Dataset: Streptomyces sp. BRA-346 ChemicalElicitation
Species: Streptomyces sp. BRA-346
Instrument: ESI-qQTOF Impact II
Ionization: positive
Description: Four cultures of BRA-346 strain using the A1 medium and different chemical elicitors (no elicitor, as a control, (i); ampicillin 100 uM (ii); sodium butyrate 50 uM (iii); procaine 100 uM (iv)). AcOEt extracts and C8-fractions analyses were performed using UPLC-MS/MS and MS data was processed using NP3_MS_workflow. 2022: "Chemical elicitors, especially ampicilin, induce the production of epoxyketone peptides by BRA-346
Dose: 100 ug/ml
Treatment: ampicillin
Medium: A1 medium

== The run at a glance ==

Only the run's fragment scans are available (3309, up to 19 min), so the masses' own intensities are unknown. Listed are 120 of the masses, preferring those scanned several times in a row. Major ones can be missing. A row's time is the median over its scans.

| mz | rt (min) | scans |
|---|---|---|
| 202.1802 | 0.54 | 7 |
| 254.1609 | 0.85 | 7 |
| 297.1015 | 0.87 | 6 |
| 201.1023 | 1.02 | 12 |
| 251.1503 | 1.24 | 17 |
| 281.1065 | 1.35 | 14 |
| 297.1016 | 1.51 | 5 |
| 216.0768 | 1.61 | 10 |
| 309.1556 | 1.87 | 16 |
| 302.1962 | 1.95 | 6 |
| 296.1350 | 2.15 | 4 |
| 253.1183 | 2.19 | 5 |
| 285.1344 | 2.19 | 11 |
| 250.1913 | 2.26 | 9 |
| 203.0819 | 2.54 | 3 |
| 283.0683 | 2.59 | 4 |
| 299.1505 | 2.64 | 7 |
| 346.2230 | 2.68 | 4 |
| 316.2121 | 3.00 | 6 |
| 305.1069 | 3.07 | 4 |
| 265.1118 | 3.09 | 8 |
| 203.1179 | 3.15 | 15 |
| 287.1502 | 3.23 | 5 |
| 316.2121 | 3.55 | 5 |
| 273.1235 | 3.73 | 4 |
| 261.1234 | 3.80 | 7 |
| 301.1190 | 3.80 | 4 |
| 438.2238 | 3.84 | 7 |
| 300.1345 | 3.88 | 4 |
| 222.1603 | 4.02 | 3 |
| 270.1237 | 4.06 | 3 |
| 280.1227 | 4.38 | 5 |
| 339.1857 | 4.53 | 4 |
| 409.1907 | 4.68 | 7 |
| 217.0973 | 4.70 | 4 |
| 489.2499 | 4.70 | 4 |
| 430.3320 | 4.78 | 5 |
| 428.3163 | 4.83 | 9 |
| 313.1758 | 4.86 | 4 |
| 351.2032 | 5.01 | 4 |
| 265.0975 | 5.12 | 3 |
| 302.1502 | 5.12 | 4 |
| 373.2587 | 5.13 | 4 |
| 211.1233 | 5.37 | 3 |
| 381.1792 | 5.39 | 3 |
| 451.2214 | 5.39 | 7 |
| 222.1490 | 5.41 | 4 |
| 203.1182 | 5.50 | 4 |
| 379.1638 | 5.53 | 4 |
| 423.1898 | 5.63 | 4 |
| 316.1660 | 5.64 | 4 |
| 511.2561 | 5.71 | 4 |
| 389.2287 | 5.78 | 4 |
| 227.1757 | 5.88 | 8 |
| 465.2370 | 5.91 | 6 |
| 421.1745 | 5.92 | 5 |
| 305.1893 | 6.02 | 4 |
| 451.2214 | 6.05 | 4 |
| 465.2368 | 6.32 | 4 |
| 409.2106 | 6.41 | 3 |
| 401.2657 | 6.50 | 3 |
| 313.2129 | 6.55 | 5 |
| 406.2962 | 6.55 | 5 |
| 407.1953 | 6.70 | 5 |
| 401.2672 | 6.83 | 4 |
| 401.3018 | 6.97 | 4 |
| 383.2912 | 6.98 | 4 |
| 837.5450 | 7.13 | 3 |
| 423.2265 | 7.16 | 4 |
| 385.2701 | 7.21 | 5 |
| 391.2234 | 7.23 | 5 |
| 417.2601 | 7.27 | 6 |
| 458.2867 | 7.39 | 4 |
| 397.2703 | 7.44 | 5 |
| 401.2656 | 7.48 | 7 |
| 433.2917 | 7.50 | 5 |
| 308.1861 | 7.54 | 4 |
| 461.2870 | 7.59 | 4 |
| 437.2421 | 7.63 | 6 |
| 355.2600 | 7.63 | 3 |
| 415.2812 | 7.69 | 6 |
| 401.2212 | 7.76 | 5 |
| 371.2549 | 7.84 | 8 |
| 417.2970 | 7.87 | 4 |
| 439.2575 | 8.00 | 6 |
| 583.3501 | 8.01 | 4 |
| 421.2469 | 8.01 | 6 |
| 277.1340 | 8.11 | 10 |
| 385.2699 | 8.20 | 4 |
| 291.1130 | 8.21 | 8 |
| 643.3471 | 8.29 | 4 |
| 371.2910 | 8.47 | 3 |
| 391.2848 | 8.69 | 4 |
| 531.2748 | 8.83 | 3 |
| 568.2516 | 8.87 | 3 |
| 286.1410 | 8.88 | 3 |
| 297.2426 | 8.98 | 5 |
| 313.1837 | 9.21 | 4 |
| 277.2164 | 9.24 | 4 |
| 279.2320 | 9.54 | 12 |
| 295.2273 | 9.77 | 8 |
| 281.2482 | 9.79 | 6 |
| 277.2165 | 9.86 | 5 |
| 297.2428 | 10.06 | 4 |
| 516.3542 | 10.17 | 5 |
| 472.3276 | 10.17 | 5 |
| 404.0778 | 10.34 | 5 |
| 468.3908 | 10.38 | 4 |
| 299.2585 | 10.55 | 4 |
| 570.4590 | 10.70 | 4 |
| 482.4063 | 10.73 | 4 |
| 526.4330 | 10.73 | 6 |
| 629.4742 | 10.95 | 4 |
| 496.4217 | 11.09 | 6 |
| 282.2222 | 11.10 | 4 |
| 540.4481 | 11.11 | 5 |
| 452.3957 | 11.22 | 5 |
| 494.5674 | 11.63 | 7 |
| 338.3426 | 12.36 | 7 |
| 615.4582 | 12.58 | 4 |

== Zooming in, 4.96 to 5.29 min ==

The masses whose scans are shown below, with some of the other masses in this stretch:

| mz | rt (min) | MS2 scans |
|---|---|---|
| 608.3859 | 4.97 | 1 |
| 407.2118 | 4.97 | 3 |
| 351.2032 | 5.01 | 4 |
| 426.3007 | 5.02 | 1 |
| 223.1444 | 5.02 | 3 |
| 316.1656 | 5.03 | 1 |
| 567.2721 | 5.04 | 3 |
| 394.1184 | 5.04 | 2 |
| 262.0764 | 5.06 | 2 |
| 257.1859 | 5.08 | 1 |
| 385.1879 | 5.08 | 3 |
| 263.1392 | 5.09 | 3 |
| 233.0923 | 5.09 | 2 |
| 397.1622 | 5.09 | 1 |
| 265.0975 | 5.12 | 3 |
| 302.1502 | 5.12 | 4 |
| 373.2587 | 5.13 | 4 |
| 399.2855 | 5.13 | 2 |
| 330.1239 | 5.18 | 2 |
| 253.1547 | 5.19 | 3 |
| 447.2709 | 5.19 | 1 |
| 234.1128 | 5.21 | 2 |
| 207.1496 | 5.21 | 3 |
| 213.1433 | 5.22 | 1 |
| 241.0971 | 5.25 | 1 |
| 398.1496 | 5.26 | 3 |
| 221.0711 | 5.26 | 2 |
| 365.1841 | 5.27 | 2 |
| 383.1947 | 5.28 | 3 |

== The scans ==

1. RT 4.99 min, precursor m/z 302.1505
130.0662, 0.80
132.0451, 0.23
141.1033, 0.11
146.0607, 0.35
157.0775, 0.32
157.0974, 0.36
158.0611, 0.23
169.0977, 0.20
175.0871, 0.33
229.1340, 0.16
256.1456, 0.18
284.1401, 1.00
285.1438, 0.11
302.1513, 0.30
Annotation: Tentatively CC(C)C1NC(=O)C2CC3(O)c4ccccc4NC3N2C1=O or a related isomer (C16H19N3O3, [M+H]+).
Peaks:
  130.0662: C9H8N+ (loss of C7H12N2O3)
  132.0451: C8H6NO+ (loss of C8H14N2O2)
  141.1033: C7H13N2O+ (loss of C9H7NO2)
  146.0607: C9H8NO+ (loss of C7H12N2O2)
  157.0775: C10H9N2+ (loss of C6H11NO3)
  157.0974: C7H13N2O2+ (loss of C9H7NO)
  158.0611: C10H8NO+ (loss of C6H12N2O2)
  169.0977: C8H13N2O2+ (loss of C8H7NO)
  175.0871: C10H11N2O+ (loss of C6H9NO2)
  229.1340: C14H17N2O+ (loss of C2H3NO2)
  256.1456: C15H18N3O+ (loss of CH2O2)
  284.1401: C16H18N3O2+ (loss of H2O)
  302.1513: C16H20N3O3+ (precursor)

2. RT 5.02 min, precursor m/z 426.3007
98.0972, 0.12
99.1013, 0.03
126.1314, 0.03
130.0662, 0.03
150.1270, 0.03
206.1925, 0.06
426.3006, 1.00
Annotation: Ion formula probably C27H40NO3+.
Peaks:
  98.0972: C6H12N+
  130.0662: C9H8N+
  426.3006: C27H40NO3+ (precursor)

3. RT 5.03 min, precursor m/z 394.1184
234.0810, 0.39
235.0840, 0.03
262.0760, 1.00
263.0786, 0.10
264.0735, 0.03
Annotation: Likely formula C16H19N5O5S ([M+H]+, ion C16H20N5O5S+). Class: Purine nucleosides.

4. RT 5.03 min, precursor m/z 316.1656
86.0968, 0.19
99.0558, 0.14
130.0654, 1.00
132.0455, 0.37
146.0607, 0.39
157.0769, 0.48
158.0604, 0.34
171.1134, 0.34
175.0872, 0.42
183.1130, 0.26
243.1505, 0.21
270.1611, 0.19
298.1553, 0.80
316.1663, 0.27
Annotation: [M+H]+ of C17H21N3O3; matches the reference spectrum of CC(C)CC1NC(=O)C2CC3(O)c4ccccc4NC3N2C1=O. Stereochemistry is not determined.
Peaks:
  86.0968: C5H12N+
  99.0558: C4H7N2O+
  130.0654: C9H8N+ (loss of C8H14N2O3)
  132.0455: C8H6NO+ (loss of C9H16N2O2)
  146.0607: C9H8NO+ (loss of C8H14N2O2)
  157.0769: C10H9N2+ (loss of C7H13NO3)
  158.0604: C10H8NO+ (loss of C7H14N2O2)
  171.1134: C8H15N2O2+ (loss of C9H7NO)
  175.0872: C10H11N2O+ (loss of C7H11NO2)
  183.1130: C9H15N2O2+ (loss of C8H7NO)
  243.1505: C15H19N2O+ (loss of C2H3NO2)
  270.1611: C16H20N3O+ (loss of CH2O2)
  298.1553: C17H20N3O2+ (loss of H2O)
  316.1663: C17H22N3O3+ (precursor)

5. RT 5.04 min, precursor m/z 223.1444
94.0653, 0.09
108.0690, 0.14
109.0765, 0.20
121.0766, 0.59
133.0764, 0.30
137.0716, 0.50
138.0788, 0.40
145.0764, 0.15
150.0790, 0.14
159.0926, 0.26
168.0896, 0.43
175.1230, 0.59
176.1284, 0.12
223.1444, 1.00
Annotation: Composition C12H19N2O2+; not identified further.
Peaks:
  94.0653: C6H8N+ (loss of C6H11NO2)
  108.0690: C6H8N2+•
  109.0765: C6H9N2+ (loss of C6H10O2)
  121.0766: C7H9N2+ (loss of C5H10O2)
  133.0764: C8H9N2+ (loss of C4H10O2)
  137.0716: C7H9N2O+ (loss of C5H10O)
  138.0788: C7H10N2O+•
  145.0764: C9H9N2+
  150.0790: C8H10N2O+•
  159.0926: C10H11N2+
  168.0896: C8H12N2O2+•
  175.1230: C11H15N2+ (loss of CH4O2)
  223.1444: C12H19N2O2+ (precursor)

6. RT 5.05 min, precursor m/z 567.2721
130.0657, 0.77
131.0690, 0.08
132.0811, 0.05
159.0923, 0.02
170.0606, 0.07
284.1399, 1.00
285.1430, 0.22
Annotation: Composition C32H35N6O4+; not identified further. Class: Carboxylic acids and derivatives.
Peaks:
  130.0657: C9H8N+
  132.0811: C9H10N+
  170.0606: C11H8NO+
  284.1399: C16H18N3O2+

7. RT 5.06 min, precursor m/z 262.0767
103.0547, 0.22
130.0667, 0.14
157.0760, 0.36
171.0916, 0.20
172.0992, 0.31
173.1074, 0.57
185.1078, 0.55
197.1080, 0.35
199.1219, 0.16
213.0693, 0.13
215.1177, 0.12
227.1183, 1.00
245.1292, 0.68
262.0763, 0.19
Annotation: Small ions: 171.0916 C11H11N2+, 157.0760 C10H9N2+.

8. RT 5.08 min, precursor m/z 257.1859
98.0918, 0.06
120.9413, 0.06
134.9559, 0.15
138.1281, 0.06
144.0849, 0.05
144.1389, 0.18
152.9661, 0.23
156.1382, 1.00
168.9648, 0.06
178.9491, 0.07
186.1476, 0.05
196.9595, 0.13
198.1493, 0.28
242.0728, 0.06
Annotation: Ion formula probably C13H25N2O3+.
Peaks:
  138.1281: C9H16N+ (loss of C4H9NO3)
  144.1389: C8H18NO+ (loss of C5H7NO2)
  156.1382: C9H18NO+ (loss of C4H7NO2)
  198.1493: C11H20NO2+ (loss of C2H5NO)

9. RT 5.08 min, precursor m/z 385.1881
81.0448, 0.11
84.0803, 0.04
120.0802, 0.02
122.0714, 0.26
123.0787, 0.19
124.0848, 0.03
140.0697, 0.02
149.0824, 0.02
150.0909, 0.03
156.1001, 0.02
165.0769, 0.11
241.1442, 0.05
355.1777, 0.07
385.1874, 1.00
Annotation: Precursor loses CH2O to 355.1777. Small ions: 122.0714 C6H8N3+, 84.0803 C5H10N+, 81.0448 C4H5N2+. Commonly read as 84.0803 (lysine or pipecolate immonium), though other structures fit.

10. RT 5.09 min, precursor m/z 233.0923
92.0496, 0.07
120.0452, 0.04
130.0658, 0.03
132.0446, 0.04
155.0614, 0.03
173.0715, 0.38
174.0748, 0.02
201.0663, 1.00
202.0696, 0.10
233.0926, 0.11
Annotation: Tentatively methyl 3-(4-oxo-3H-quinazolin-2-yl)propanoate, COC(=O)CCc1nc2ccccc2c(=O)[nH]1 (C12H12N2O3, [M+H]+). Class: Diazanaphthalenes.
Structure candidates for C12H12N2O3 [M+H]+, most likely first:
  methyl 3-(4-oxo-3H-quinazolin-2-yl)propanoate, COC(=O)CCc1nc2ccccc2c(=O)[nH]1: 61%
  other: 39%
Peaks:
  92.0496: C6H6N+ (loss of C6H7NO3)
  132.0446: C8H6NO+ (loss of C4H7NO2)
  173.0715: C10H9N2O+ (loss of C2H4O2)
  201.0663: C11H9N2O2+ (loss of CH4O)
  233.0926: C12H13N2O3+ (precursor)

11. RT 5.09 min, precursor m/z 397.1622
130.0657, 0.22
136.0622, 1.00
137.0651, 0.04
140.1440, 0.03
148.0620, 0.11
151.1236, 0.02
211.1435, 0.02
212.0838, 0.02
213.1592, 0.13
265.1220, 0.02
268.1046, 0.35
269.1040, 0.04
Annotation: Likely formula C19H20N6O4 ([M+H]+, ion C19H21N6O4+). Class: Purine nucleosides.
Structure candidates for C19H20N6O4 [M+H]+, most likely first:
  OCC1OC(n2cnc3c(NCc4c[nH]c5ccccc45)ncnc32)C(O)C1O (in silico): 22%
  other: 78%
Peaks:
  130.0657: C9H8N+
  136.0622: C5H6N5+
  268.1046: C10H14N5O4+ (loss of C9H7N)

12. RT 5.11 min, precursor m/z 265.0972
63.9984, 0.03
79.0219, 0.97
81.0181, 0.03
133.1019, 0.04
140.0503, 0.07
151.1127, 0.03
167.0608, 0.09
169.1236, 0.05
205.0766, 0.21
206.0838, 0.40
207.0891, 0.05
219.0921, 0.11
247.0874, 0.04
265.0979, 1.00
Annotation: Likely formula C16H12N2O2 ([M+H]+, ion C16H13N2O2+).

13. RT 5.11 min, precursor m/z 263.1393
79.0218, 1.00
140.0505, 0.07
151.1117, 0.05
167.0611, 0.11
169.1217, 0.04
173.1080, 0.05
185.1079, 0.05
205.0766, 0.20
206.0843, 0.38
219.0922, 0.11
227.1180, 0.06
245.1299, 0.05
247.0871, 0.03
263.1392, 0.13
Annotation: Composition C14H19N2O3+; not identified further. This scan alone may not settle the call. Some main peaks are unassigned, so the spectrum may be mixed.

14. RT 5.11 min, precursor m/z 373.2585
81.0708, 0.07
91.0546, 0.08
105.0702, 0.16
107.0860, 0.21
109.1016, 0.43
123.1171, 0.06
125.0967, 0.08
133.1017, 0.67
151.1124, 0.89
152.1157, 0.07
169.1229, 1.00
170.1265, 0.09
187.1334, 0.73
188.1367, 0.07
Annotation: Composition C20H37O6+; not identified further.
Peaks:
  81.0708: C6H9+
  91.0546: C7H7+
  105.0702: C8H9+
  107.0860: C8H11+
  109.1016: C8H13+
  123.1171: C9H15+
  125.0967: C8H13O+
  133.1017: C10H13+
  151.1124: C10H15O+
  169.1229: C10H17O2+
  187.1334: C10H19O3+ (loss of C10H18O3)

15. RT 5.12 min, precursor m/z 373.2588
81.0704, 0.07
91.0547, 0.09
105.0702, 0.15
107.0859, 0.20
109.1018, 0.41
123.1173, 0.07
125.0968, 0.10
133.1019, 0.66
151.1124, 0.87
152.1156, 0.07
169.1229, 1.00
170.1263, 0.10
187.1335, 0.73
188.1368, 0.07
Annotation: Composition C20H37O6+; not identified further.
Peaks:
  81.0704: C6H9+
  91.0547: C7H7+
  105.0702: C8H9+
  107.0859: C8H11+
  109.1018: C8H13+
  123.1173: C9H15+
  125.0968: C8H13O+
  133.1019: C10H13+
  151.1124: C10H15O+
  169.1229: C10H17O2+
  187.1335: C10H19O3+ (loss of C10H18O3)

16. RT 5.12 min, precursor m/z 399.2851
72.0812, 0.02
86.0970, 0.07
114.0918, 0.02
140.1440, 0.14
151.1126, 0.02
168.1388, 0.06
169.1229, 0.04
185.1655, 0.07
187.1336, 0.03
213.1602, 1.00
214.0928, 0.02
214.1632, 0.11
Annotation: Tentative formulas, best first: C21H39N2O5+, score 0.56. If right, neutral C21H38N2O5, [M+H]+. If C21H39N2O5+: fragment formulas: 213.1602 C11H21N2O2+, 185.1655 C10H21N2O+, 168.1388 C10H18NO+, 140.1440 C9H18N+, 86.0970 C5H12N+.

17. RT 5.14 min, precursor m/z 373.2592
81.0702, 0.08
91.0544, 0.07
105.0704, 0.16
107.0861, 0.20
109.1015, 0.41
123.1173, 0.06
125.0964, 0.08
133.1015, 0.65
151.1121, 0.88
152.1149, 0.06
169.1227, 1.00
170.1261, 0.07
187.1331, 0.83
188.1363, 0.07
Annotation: Composition C20H37O6+; not identified further.
Peaks:
  81.0702: C6H9+
  91.0544: C7H7+
  105.0704: C8H9+
  107.0861: C8H11+
  109.1015: C8H13+
  123.1173: C9H15+
  125.0964: C8H13O+
  133.1015: C10H13+
  151.1121: C10H15O+
  169.1227: C10H17O2+
  187.1331: C10H19O3+ (loss of C10H18O3)

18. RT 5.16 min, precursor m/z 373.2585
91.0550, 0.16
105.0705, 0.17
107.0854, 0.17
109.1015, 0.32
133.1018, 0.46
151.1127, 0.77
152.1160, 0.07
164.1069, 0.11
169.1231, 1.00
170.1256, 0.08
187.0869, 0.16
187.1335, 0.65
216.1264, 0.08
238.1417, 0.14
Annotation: Composition C20H37O6+; not identified further.
Peaks:
  91.0550: C7H7+
  105.0705: C8H9+
  107.0854: C8H11+
  109.1015: C8H13+
  133.1018: C10H13+
  151.1127: C10H15O+
  169.1231: C10H17O2+
  187.1335: C10H19O3+ (loss of C10H18O3)

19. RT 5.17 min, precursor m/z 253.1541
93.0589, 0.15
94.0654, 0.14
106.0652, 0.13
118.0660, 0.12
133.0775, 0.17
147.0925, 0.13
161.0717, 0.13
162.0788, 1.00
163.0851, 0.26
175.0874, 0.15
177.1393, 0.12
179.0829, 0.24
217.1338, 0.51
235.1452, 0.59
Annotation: Likely formula C13H20N2O3 ([M+H]+, ion C13H21N2O3+).
Peaks:
  94.0654: C6H8N+ (loss of C7H13NO3)
  106.0652: C7H8N+ (loss of C6H13NO3)
  118.0660: C8H8N+ (loss of C5H13NO3)
  133.0775: C8H9N2+ (loss of C5H12O3)
  147.0925: C9H11N2+ (loss of C4H10O3)
  162.0788: C9H10N2O+•
  175.0874: C10H11N2O+
  177.1393: C11H17N2+ (loss of C2H4O3)
  179.0829: C9H11N2O2+ (loss of C4H10O)
  217.1338: C13H17N2O+ (loss of 2 H2O)
  235.1452: C13H19N2O2+ (loss of H2O)

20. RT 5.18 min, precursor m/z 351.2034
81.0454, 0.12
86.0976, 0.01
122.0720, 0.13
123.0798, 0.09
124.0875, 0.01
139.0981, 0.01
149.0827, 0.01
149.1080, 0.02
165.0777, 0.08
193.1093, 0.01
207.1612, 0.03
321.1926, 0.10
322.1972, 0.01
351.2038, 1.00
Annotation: Precursor loses CH2O to 321.1926. Tentative formulas, best first: C17H27N4O4+, score 0.58. If right, neutral C17H26N4O4, [M+H]+. If C17H27N4O4+: fragment formulas: 321.1926 C16H25N4O3+, 193.1093 C9H13N4O+, 165.0777 C7H9N4O+, 149.1080 C9H13N2+, 149.0827 C7H9N4+, 139.0981 C6H11N4+, 124.0875 C6H10N3+, 122.0720 C6H8N3+, 86.0976 C5H12N+, 81.0454 C4H5N2+.

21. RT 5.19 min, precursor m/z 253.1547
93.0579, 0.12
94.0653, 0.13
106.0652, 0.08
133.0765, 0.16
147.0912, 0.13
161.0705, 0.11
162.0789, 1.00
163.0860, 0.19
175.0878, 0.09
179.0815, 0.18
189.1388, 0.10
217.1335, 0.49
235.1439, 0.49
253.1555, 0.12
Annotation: Likely formula C13H20N2O3 ([M+H]+, ion C13H21N2O3+).
Peaks:
  93.0579: C6H7N+•
  94.0653: C6H8N+ (loss of C7H13NO3)
  106.0652: C7H8N+ (loss of C6H13NO3)
  133.0765: C8H9N2+ (loss of C5H12O3)
  162.0789: C9H10N2O+•
  175.0878: C10H11N2O+
  179.0815: C9H11N2O2+ (loss of C4H10O)
  189.1388: C12H17N2+ (loss of CH2O2 + H2O)
  217.1335: C13H17N2O+ (loss of 2 H2O)
  235.1439: C13H19N2O2+ (loss of H2O)
  253.1555: C13H21N2O3+ (precursor)

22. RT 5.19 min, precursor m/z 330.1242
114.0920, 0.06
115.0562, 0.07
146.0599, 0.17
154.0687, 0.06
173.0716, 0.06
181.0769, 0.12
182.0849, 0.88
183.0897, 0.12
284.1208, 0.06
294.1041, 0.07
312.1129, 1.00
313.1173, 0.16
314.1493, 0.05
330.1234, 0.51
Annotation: Likely formula C20H15N3O2 ([M+H]+, ion C20H16N3O2+).
Structure candidates for C20H15N3O2 [M+H]+, most likely first:
  OC1=Nc2ccccc2C1(O)Cc1nccc2c1[nH]c1ccccc12 (in silico): 5%
  Oc1[nH]c(-c2c[nH]c3ccccc23)cc1C1=c2ccccc2=NC1O: 5%
  other: 90%
Peaks:
  146.0599: C9H8NO+ (loss of C11H8N2O)
  173.0716: C10H9N2O+ (loss of C10H7NO)
  181.0769: C12H9N2+ (loss of C8H7NO2)
  182.0849: C12H10N2+•
  284.1208: C19H14N3+ (loss of CH2O2)
  294.1041: C20H12N3+ (loss of 2 H2O)
  312.1129: C20H14N3O+ (loss of H2O)
  330.1234: C20H16N3O2+ (precursor)

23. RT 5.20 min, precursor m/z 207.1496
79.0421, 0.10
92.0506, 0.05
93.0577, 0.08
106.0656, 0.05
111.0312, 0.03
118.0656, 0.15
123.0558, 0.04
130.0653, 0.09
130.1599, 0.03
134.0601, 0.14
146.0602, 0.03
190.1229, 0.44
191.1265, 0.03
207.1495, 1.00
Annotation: Likely formula C12H18N2O ([M+H]+, ion C12H19N2O+).
Structure candidates for C12H18N2O [M+H]+, most likely first:
  2-hexylpyridine-3-carboxamide, CCCCCCc1ncccc1C(N)=O: 32%
  4-hexylpyridine-3-carboxamide, CCCCCCc1ccncc1C(N)=O: 27%
  other: 41%
Peaks:
  79.0421: C5H5N+•
  92.0506: C6H6N+ (loss of C6H13NO)
  93.0577: C6H7N+•
  106.0656: C7H8N+ (loss of C5H11NO)
  118.0656: C8H8N+ (loss of C4H11NO)
  123.0558: C6H7N2O+ (loss of C6H12)
  130.0653: C9H8N+
  134.0601: C8H8NO+ (loss of C4H11N)
  190.1229: C12H16NO+ (loss of NH3)
  207.1495: C12H19N2O+ (precursor)

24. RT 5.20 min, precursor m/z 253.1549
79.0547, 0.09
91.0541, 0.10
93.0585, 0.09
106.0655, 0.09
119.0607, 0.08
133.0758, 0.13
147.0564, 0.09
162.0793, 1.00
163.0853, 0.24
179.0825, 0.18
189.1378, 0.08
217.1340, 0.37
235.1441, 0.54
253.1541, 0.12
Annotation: Likely formula C13H20N2O3 ([M+H]+, ion C13H21N2O3+).
Peaks:
  79.0547: C6H7+ (loss of C7H14N2O3)
  91.0541: C7H7+ (loss of C6H14N2O3)
  106.0655: C7H8N+ (loss of C6H13NO3)
  119.0607: C7H7N2+ (loss of C6H14O3)
  133.0758: C8H9N2+ (loss of C5H12O3)
  162.0793: C9H10N2O+•
  179.0825: C9H11N2O2+ (loss of C4H10O)
  217.1340: C13H17N2O+ (loss of 2 H2O)
  235.1441: C13H19N2O2+ (loss of H2O)
  253.1541: C13H21N2O3+ (precursor)

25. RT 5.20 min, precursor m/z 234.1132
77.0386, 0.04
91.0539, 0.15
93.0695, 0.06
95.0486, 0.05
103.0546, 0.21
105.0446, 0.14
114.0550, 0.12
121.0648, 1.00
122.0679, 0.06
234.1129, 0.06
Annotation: Likely formula C13H15NO3 ([M+H]+, ion C13H16NO3+).
Structure candidates for C13H15NO3 [M+H]+, most likely first:
  1-[2-(4-hydroxyphenyl)ethyl]piperidine-2,6-dione, O=C1CCCC(=O)N1CCc1ccc(O)cc1: 23%
  other: 77%
Peaks:
  91.0539: C7H7+ (loss of C6H9NO3)
  93.0695: C7H9+ (loss of C6H7NO3)
  95.0486: C6H7O+ (loss of C7H9NO2)
  103.0546: C8H7+ (loss of C5H9NO3)
  114.0550: C5H8NO2+ (loss of C8H8O)
  121.0648: C8H9O+ (loss of C5H7NO2)
  234.1129: C13H16NO3+ (precursor)

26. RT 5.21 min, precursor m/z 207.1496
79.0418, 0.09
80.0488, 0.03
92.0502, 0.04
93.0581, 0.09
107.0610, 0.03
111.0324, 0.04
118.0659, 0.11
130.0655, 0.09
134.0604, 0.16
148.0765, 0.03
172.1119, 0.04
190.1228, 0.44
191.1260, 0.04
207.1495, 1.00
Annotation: Likely formula C12H18N2O ([M+H]+, ion C12H19N2O+).
Structure candidates for C12H18N2O [M+H]+, most likely first:
  2-hexylpyridine-3-carboxamide, CCCCCCc1ncccc1C(N)=O: 32%
  4-hexylpyridine-3-carboxamide, CCCCCCc1ccncc1C(N)=O: 27%
  other: 41%
Peaks:
  79.0418: C5H5N+•
  80.0488: C5H6N+ (loss of C7H13NO)
  92.0502: C6H6N+ (loss of C6H13NO)
  93.0581: C6H7N+•
  107.0610: C6H7N2+ (loss of C6H12O)
  118.0659: C8H8N+ (loss of C4H11NO)
  130.0655: C9H8N+
  134.0604: C8H8NO+ (loss of C4H11N)
  148.0765: C9H10NO+ (loss of C3H9N)
  172.1119: C12H14N+ (loss of H2O + NH3)
  190.1228: C12H16NO+ (loss of NH3)
  207.1495: C12H19N2O+ (precursor)

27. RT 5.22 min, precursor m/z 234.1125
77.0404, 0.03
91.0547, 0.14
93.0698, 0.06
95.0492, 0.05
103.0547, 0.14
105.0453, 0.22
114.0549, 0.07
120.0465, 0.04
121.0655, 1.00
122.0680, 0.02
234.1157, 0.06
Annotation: Composition C13H16NO3+; not identified further.
Peaks:
  91.0547: C7H7+ (loss of C6H9NO3)
  93.0698: C7H9+ (loss of C6H7NO3)
  95.0492: C6H7O+ (loss of C7H9NO2)
  103.0547: C8H7+ (loss of C5H9NO3)
  114.0549: C5H8NO2+ (loss of C8H8O)
  121.0655: C8H9O+ (loss of C5H7NO2)
  234.1157: C13H16NO3+ (precursor)

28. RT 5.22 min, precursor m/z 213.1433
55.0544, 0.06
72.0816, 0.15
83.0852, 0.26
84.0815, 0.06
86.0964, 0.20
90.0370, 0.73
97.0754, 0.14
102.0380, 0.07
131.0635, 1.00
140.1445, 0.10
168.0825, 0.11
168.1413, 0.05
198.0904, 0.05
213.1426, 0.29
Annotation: Likely formula C11H20N2S ([M+H]+, ion C11H21N2S+).
Peaks:
  55.0544: C4H7+ (loss of C7H14N2S)
  72.0816: C4H10N+ (loss of C7H11NS)
  83.0852: C6H11+ (loss of C5H10N2S)
  84.0815: C5H10N+ (loss of C6H11NS)
  86.0964: C5H12N+ (loss of C6H9NS)
  90.0370: C3H8NS+ (loss of C8H13N)
  102.0380: C4H8NS+ (loss of C7H13N)
  131.0635: C5H11N2S+ (loss of C6H10)
  140.1445: C9H18N+ (loss of C2H3NS)
  213.1426: C11H21N2S+ (precursor)

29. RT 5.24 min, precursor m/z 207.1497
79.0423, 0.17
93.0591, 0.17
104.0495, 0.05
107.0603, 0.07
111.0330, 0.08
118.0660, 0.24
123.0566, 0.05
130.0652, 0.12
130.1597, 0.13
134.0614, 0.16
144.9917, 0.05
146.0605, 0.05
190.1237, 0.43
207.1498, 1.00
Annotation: Likely formula C12H18N2O ([M+H]+, ion C12H19N2O+).
Structure candidates for C12H18N2O [M+H]+, most likely first:
  2-hexylpyridine-3-carboxamide, CCCCCCc1ncccc1C(N)=O: 32%
  4-hexylpyridine-3-carboxamide, CCCCCCc1ccncc1C(N)=O: 27%
  other: 41%
Peaks:
  79.0423: C5H5N+•
  104.0495: C7H6N+ (loss of C5H13NO)
  107.0603: C6H7N2+ (loss of C6H12O)
  118.0660: C8H8N+ (loss of C4H11NO)
  123.0566: C6H7N2O+ (loss of C6H12)
  130.0652: C9H8N+
  134.0614: C8H8NO+ (loss of C4H11N)
  190.1237: C12H16NO+ (loss of NH3)
  207.1498: C12H19N2O+ (precursor)

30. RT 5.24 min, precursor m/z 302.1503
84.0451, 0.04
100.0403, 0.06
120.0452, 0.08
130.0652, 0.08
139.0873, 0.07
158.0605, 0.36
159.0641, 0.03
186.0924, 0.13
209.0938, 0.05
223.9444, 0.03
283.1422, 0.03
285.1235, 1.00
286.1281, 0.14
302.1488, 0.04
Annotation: Composition C16H20N3O3+; not identified further.
Peaks:
  84.0451: C4H6NO+
  100.0403: C4H6NO2+
  120.0452: C7H6NO+ (loss of C9H14N2O2)
  130.0652: C9H8N+ (loss of C7H12N2O3)
  139.0873: C7H11N2O+ (loss of C9H9NO2)
  158.0605: C10H8NO+ (loss of C6H12N2O2)
  186.0924: C12H12NO+ (loss of C4H8N2O2)
  209.0938: C10H13N2O3+ (loss of C6H7N)
  285.1235: C16H17N2O3+ (loss of NH3)
  302.1488: C16H20N3O3+ (precursor)

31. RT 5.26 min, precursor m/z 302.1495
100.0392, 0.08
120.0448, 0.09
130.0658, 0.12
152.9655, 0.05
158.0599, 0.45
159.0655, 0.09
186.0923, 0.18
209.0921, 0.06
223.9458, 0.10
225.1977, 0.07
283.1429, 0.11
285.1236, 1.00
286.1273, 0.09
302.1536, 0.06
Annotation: Composition C16H20N3O3+; not identified further.
Peaks:
  100.0392: C4H6NO2+
  120.0448: C7H6NO+ (loss of C9H14N2O2)
  130.0658: C9H8N+ (loss of C7H12N2O3)
  158.0599: C10H8NO+ (loss of C6H12N2O2)
  186.0923: C12H12NO+ (loss of C4H8N2O2)
  209.0921: C10H13N2O3+ (loss of C6H7N)
  285.1236: C16H17N2O3+ (loss of NH3)
  302.1536: C16H20N3O3+ (precursor)

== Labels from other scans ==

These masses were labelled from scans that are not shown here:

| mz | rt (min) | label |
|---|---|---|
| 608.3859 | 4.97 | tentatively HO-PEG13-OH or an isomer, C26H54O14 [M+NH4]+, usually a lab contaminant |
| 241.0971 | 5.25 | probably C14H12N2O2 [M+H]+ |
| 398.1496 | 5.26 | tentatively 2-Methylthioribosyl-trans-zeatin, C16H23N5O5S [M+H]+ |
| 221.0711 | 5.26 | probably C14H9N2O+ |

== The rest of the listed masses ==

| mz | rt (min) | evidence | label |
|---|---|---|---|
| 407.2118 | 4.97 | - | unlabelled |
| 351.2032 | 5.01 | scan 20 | unlabelled |
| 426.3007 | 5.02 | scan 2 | tentatively C27H40NO3+ |
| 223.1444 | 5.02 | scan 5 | C12H19N2O2+ |
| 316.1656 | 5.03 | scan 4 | putatively CC(C)CC1NC(=O)C2CC3(O)c4ccccc4NC3N2C1=O or an isomer, C17H21N3O3 [M+H]+ |
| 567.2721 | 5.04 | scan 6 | C32H35N6O4+ |
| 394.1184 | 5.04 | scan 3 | probably C16H19N5O5S [M+H]+ |
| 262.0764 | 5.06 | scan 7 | unlabelled |
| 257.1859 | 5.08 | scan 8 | tentatively C13H25N2O3+ |
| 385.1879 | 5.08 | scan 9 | unlabelled |
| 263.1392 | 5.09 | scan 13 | probably C14H19N2O3+ (the spectrum may be mixed) |
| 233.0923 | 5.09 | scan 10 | tentatively methyl 3-(4-oxo-3H-quinazolin-2-yl)propanoate, C12H12N2O3 [M+H]+ |
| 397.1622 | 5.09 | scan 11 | probably C19H20N6O4 [M+H]+ |
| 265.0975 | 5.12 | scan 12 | probably C16H12N2O2 [M+H]+ |
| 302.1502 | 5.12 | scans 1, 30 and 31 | tentatively CC(C)C1NC(=O)C2CC3(O)c4ccccc4NC3N2C1=O or an isomer, C16H19N3O3 [M+H]+ |
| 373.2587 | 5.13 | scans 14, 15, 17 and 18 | C20H37O6+ |
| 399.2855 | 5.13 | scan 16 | unlabelled |
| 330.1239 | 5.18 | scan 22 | probably C20H15N3O2 [M+H]+ |
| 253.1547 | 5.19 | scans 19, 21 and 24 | probably C13H20N2O3 [M+H]+ |
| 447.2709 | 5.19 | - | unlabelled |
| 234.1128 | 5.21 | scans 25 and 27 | probably C13H15NO3 [M+H]+ |
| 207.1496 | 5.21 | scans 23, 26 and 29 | probably C12H18N2O [M+H]+ |
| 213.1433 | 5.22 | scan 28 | probably C11H20N2S [M+H]+ |
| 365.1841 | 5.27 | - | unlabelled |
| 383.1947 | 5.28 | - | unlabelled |